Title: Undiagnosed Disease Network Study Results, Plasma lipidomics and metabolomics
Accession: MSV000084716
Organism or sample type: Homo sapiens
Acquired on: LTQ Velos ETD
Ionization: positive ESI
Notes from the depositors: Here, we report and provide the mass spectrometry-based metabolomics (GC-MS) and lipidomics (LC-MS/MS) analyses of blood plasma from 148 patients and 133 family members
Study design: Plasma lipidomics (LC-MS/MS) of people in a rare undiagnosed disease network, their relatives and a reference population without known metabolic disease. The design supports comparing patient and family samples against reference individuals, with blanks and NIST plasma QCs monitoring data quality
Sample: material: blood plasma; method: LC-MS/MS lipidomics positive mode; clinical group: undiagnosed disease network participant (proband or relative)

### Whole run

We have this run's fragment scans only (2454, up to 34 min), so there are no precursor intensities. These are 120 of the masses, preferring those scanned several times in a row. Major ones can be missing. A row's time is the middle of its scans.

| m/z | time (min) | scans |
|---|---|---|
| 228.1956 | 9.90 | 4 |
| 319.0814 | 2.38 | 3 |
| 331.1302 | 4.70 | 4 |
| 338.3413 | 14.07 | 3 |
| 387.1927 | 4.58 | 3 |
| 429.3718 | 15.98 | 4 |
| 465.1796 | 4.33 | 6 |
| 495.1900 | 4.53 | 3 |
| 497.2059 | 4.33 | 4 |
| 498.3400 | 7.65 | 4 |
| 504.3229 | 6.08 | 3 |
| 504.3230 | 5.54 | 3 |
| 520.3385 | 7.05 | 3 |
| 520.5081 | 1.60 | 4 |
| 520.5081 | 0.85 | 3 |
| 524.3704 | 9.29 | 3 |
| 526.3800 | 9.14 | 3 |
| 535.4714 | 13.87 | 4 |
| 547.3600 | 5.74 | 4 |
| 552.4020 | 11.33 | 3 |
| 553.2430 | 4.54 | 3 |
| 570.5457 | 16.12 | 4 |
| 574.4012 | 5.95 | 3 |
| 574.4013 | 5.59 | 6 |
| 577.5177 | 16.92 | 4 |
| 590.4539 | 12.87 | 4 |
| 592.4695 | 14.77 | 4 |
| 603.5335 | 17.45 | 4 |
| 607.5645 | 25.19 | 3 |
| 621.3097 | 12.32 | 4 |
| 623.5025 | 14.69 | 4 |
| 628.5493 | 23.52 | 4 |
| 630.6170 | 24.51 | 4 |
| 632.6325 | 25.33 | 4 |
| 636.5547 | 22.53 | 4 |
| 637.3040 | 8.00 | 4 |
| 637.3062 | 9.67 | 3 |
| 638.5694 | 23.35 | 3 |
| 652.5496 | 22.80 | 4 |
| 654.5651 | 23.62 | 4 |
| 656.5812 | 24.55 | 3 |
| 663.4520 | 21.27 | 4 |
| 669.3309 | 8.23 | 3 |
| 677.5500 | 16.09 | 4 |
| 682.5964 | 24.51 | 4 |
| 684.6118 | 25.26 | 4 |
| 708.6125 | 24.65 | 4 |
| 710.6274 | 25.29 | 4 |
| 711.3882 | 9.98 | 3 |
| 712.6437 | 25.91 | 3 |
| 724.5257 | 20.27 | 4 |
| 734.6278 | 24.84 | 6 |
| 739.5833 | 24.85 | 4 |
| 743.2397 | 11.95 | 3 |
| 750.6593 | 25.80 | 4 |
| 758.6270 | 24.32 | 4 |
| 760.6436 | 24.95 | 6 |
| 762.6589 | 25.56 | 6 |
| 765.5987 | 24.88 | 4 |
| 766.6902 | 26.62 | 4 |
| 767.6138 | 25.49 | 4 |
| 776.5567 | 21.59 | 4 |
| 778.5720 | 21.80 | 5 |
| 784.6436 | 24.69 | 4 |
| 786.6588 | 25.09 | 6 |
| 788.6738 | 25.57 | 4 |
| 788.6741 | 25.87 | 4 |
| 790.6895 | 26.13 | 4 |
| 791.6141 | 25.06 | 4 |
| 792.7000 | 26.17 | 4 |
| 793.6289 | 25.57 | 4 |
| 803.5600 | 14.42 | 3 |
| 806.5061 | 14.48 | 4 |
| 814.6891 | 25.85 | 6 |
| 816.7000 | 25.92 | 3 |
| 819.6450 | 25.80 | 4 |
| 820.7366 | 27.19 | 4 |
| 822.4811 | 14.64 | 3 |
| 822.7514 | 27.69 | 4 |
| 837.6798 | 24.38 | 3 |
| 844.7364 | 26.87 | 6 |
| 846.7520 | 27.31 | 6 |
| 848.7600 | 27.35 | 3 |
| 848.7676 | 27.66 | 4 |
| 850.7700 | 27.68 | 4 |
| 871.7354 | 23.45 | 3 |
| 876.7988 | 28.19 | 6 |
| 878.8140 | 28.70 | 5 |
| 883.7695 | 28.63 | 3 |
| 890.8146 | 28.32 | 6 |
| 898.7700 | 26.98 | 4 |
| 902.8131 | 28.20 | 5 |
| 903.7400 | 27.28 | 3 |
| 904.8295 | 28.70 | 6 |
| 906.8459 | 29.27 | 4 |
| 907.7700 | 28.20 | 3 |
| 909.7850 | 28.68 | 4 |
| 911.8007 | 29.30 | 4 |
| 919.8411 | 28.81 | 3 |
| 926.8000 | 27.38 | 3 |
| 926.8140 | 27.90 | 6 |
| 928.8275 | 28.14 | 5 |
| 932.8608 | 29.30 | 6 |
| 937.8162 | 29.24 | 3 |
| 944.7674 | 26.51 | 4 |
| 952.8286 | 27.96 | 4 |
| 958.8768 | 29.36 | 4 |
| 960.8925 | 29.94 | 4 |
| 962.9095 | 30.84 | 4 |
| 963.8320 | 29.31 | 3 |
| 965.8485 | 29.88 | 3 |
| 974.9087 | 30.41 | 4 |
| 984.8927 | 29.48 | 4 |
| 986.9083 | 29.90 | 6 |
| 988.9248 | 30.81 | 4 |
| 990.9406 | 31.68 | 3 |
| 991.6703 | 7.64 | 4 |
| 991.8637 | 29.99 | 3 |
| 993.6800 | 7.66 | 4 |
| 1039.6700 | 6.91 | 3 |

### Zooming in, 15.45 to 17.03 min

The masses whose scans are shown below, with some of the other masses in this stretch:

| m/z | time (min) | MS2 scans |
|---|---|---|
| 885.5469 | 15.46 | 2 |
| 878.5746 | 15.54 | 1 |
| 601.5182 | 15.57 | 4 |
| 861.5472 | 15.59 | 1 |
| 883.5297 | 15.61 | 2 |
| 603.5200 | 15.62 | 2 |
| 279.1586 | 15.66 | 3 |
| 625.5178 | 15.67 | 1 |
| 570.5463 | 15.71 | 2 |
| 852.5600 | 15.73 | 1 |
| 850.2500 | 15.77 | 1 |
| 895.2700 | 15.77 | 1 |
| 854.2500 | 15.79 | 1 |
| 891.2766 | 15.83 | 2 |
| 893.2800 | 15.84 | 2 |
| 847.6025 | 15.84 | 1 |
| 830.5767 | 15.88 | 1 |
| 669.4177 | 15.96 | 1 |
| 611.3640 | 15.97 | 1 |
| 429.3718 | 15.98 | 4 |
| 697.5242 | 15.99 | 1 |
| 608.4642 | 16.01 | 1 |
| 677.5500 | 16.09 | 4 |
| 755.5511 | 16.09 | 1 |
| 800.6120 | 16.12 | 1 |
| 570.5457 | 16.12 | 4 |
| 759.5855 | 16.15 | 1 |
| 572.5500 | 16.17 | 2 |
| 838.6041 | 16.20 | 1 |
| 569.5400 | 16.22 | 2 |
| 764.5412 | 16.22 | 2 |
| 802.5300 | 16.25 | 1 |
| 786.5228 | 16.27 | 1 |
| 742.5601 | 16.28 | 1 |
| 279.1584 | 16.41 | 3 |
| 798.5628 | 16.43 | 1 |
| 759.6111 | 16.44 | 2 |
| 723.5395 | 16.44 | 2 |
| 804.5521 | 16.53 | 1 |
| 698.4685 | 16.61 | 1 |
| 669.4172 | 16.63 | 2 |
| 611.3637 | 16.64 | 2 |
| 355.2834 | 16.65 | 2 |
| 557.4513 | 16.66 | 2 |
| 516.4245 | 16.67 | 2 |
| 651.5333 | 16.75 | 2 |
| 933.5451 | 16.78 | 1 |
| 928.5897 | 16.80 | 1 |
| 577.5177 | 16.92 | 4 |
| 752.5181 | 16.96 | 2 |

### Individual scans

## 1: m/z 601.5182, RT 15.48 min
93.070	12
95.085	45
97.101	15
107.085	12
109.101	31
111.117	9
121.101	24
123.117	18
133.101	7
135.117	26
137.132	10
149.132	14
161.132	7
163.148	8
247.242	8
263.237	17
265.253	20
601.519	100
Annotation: Ion C39H69O4+, likely [M+H-H2O]+ of C39H70O5; structure open.
Annotated peaks: 601.519 = C39H69O4+ precursor | 265.253 = C18H33O+ | 263.237 = C18H31O+ | 247.242 = C18H31+ | 163.148 = C12H19+ | 161.132 = C12H17+ | 149.132 = C11H17+ | 137.132 = C10H17+ | 135.117 = C10H15+ | 133.101 = C10H13+ | 123.117 = C9H15+ | 121.101 = C9H13+ | 111.117 = C8H15+ | 109.101 = C8H13+ | 107.085 = C8H11+ | 97.101 = C7H13+ | 95.085 = C7H11+ | 93.070 = C7H9+

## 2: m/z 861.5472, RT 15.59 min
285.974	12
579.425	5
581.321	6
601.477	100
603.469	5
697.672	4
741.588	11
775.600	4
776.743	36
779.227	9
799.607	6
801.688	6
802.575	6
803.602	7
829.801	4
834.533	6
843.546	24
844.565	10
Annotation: Ion formula probably C45H82O13P+. A better scan would help confirm this.

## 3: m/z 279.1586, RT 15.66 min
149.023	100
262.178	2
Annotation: Ion C16H23O4+, likely [M+H]+ of C16H22O4; structure open. Likely class: Benzene and substituted derivatives.
Annotated peaks: 149.023 = C8H5O3+
Chance of each structure for C16H22O4 [M+H]+: Diisobutyl phthalate, CC(C)COC(=O)c1ccccc1C(=O)OCC(C)C: 29% | Dibutyl phthalate, CCCCOC(=O)c1ccccc1C(=O)OCCCC: 7% | Octyl hydrogen phthalate, CCCCCCCCOC(=O)c1ccccc1C(=O)O: 6% | not listed: 58%

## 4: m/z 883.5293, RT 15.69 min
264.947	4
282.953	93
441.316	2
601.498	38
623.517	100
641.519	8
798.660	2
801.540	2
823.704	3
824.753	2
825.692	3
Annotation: Likely the lipid PI 38:6 (C47H79O13P, [M+H]+). A better scan would help confirm this.
Annotated peaks: 601.498 = C42H65O2+

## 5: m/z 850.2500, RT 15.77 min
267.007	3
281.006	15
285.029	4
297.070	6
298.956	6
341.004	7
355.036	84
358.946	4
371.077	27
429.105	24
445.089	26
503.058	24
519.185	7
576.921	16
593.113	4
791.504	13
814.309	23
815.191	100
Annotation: Reads as siloxane background ion. A better scan would help confirm this.

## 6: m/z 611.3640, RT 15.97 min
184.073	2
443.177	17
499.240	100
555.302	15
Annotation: Ion formula probably C40H52O3P+. Likely class: Benzene and substituted derivatives.
Annotated peaks: 555.302 = C36H44O3P+ loss of C4H8 | 499.240 = C32H36O3P+ | 443.177 = C28H28O3P+
Chance of each structure for C40H51O3P [M+H]+: CC(C)(C)c1ccc(OP(Oc2ccc(-c3ccccc3)cc2)Oc2ccc(C(C)(C)C)cc2C(C)(C)C)c(C(C)(C)C)c1 (in silico): 10% | not listed: 90%

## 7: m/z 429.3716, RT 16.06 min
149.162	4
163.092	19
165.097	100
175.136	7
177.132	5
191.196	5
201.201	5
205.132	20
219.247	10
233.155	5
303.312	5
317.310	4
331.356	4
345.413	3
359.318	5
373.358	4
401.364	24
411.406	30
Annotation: The ion is C29H49O2+. A better scan would help confirm this. Some main peaks are unassigned, so the spectrum may be mixed.

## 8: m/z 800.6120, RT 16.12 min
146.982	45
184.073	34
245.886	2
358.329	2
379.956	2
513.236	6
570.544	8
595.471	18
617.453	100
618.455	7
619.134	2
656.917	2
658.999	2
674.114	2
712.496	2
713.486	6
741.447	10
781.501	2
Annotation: Ion C45H87NO8P+, likely [M+H]+ of C45H86NO8P; structure open. A better scan would help confirm this.
Annotated peaks: 617.453 = C34H66O7P+ | 570.544 = C35H72NO4+ | 184.073 = C5H15NO4P+

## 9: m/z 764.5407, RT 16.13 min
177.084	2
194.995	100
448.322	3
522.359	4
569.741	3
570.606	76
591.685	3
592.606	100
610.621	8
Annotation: Ion formula probably C40H79NO10P+. A better scan would help confirm this.

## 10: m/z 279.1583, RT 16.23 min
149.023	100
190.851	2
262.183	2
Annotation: Ion C16H23O4+, likely [M+H]+ of C16H22O4; structure open.
Annotated peaks: 149.023 = C8H5O3+
Chance of each structure for C16H22O4 [M+H]+: Diisobutyl phthalate, CC(C)COC(=O)c1ccccc1C(=O)OCC(C)C: 29% | Dibutyl phthalate, CCCCOC(=O)c1ccccc1C(=O)OCCCC: 7% | Octyl hydrogen phthalate, CCCCCCCCOC(=O)c1ccccc1C(=O)O: 5% | not listed: 59%

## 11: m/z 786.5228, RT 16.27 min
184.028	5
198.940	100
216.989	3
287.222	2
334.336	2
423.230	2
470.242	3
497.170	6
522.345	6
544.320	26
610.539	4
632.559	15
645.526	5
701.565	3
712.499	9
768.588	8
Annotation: Ion formula probably C40H78NNaO10P+. Another ion of the same compound would help confirm this.
Annotated peaks: 632.559 = C38H75NNaO4+

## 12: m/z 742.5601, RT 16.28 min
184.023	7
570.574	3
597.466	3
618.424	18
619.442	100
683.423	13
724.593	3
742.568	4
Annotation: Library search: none. Formula candidates: C45H76NO7+ 0.13.

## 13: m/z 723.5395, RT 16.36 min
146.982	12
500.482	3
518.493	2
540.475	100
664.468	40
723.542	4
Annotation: A weak lead: SM 34:2;O2, C39H77N2O6P, [M+Na]+.
Annotated peaks: 723.542 = C39H77N2NaO6P+ precursor | 664.468 = C36H68NNaO6P+ loss of C3H9N | 146.982 = C2H5NaO4P+

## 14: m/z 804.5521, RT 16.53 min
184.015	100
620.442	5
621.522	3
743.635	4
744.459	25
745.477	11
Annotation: Ion formula probably C46H79NO8P+.
Annotated peaks: 745.477 = C43H70O8P+ loss of C3H9N | 620.442 = C36H63NO5P+

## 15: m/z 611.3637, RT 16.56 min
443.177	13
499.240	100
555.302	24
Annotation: Ion formula probably C40H52O3P+. Likely class: Benzene and substituted derivatives.
Annotated peaks: 555.302 = C36H44O3P+ loss of C4H8 | 499.240 = C32H36O3P+ | 443.177 = C28H28O3P+
Chance of each structure for C40H51O3P [M+H]+: CC(C)(C)c1ccc(OP(Oc2ccc(-c3ccccc3)cc2)Oc2ccc(C(C)(C)C)cc2C(C)(C)C)c(C(C)(C)C)c1 (in silico): 10% | not listed: 90%

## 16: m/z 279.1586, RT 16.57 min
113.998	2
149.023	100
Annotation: Ion C16H23O4+, likely [M+H]+ of C16H22O4; structure open. Likely class: Benzene and substituted derivatives.
Annotated peaks: 149.023 = C8H5O3+
Chance of each structure for C16H22O4 [M+H]+: Dibutyl phthalate, CCCCOC(=O)c1ccccc1C(=O)OCCCC: 27% | Diisobutyl phthalate, CC(C)COC(=O)c1ccccc1C(=O)OCC(C)C: 7% | Octyl hydrogen phthalate, CCCCCCCCOC(=O)c1ccccc1C(=O)O: 7% | not listed: 59%

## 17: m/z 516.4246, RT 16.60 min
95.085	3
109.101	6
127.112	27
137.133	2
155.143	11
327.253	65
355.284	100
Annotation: Ion C29H58NO6+, likely [M+NH4]+ of C29H54O6; structure open. Likely class: Glycerolipids.
Annotated peaks: 355.284 = C21H39O4+ | 327.253 = C19H35O4+ | 155.143 = C10H19O+ | 127.112 = C8H15O+ | 109.101 = C8H13+

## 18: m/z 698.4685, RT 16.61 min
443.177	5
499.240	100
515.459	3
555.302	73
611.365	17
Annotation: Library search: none. No formula scored well.

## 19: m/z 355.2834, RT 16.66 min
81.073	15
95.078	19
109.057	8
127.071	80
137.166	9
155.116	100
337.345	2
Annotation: The ion is C21H39O4+. A better scan would help confirm this. Some main peaks are unassigned, so the spectrum may be mixed.

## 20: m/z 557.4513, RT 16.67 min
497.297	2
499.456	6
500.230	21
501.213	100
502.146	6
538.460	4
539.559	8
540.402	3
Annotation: The ion is C31H61N2O6+. Another ion of the same compound would help confirm this. Some main peaks are unassigned, so the spectrum may be mixed.

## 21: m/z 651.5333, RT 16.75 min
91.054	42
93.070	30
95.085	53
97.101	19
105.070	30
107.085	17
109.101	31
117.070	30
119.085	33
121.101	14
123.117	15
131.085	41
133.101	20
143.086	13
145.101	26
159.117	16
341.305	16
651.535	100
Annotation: The ion is C43H71O4+. Likely class: Glycerolipids.
Annotated peaks: 651.535 = C43H71O4+ precursor | 341.305 = C21H41O3+ | 159.117 = C12H15+ | 145.101 = C11H13+ | 143.086 = C11H11+ | 133.101 = C10H13+ | 131.085 = C10H11+ | 123.117 = C9H15+ | 121.101 = C9H13+ | 119.085 = C9H11+ | 117.070 = C9H9+ | 109.101 = C8H13+ | 107.085 = C8H11+ | 105.070 = C8H9+ | 97.101 = C7H13+ | 95.085 = C7H11+ | 93.070 = C7H9+ | 91.054 = C7H7+

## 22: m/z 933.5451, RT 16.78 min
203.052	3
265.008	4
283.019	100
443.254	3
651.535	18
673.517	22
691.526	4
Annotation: Lipid PI 40:6 (C49H83O13P, [M+Na]+); chains and positions are not fixed.
Annotated peaks: 283.019 = C6H13NaO9P+ | 265.008 = C6H11NaO8P+

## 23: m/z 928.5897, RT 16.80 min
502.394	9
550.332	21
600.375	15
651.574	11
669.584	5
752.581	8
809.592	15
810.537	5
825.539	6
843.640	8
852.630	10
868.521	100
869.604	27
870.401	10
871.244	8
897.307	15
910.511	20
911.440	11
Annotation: Comes out with scan 22, and together they fit one molecule, C49H83O13P, as [M+Na]+ there and [M+NH4]+ here. So this ion is probably C49H87NO13P+.

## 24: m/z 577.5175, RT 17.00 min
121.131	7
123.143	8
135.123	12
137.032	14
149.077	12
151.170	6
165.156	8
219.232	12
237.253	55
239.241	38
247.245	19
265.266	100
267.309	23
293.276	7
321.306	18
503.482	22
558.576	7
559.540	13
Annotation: The ion is C37H69O4+. A better scan would help confirm this.

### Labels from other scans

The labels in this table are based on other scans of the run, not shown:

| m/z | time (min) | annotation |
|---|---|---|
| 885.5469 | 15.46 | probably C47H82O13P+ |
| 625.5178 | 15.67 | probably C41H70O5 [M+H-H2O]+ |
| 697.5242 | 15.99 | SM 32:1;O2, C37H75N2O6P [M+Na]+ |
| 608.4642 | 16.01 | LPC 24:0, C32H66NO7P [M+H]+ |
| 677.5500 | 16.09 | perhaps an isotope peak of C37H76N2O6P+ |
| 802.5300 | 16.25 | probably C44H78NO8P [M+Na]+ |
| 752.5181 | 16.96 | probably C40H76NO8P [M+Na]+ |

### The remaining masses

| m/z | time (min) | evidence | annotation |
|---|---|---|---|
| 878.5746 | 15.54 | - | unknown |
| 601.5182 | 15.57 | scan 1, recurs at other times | probably C39H70O5 [M+H-H2O]+ (perhaps background, or a peak's tail) |
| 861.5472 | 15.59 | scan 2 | tentatively C45H82O13P+ |
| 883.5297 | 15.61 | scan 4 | likely PI 38:6, C47H79O13P [M+H]+ |
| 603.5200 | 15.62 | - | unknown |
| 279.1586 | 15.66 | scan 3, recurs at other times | probably C16H22O4 [M+H]+ (perhaps background, or a peak's tail) |
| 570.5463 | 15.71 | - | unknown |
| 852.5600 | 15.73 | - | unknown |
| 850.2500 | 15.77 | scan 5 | probably a siloxane background ion |
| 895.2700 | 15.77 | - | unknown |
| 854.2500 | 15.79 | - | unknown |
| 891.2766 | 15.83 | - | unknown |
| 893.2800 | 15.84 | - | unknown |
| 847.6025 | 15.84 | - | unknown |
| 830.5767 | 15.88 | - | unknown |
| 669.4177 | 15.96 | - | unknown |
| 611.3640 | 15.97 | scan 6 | tentatively C40H52O3P+ |
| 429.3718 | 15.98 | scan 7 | probably C29H49O2+ (the spectrum may be mixed) |
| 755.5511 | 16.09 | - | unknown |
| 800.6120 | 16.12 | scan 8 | probably C45H86NO8P [M+H]+ |
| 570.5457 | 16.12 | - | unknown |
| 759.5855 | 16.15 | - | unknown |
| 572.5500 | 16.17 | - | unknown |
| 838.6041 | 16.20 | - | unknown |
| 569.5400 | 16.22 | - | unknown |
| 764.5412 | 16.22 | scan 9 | tentatively C40H79NO10P+ |
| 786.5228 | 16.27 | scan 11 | tentatively C40H78NNaO10P+ |
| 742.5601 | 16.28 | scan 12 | unknown |
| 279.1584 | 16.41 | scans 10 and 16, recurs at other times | probably C16H22O4 [M+H]+ (perhaps background, or a peak's tail) |
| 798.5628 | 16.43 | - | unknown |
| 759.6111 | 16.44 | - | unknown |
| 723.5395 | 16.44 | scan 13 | tentatively SM 34:2;O2, C39H77N2O6P [M+Na]+ |
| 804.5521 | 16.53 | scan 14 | tentatively C46H79NO8P+ |
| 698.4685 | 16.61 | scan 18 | unknown |
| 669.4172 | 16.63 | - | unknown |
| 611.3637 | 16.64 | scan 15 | tentatively C40H52O3P+ |
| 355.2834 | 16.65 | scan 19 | probably C21H39O4+ (the spectrum may be mixed) |
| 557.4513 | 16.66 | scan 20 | probably C31H61N2O6+ (the spectrum may be mixed) |
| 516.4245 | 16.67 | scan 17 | probably C29H54O6 [M+NH4]+ |
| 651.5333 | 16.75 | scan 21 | C43H71O4+ |
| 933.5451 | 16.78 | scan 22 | PI 40:6, C49H83O13P [M+Na]+ |
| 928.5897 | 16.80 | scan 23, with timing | probably [M+NH4]+ of the molecule that gives 933.5451 (PI 40:6) |
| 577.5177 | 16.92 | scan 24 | probably C37H69O4+ |

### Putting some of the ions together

- At 16.78 min, 2 masses probably come from one molecule, PI 40:6 (C49H83O13P): 933.5451 [M+Na]+ and 928.5897 [M+NH4]+.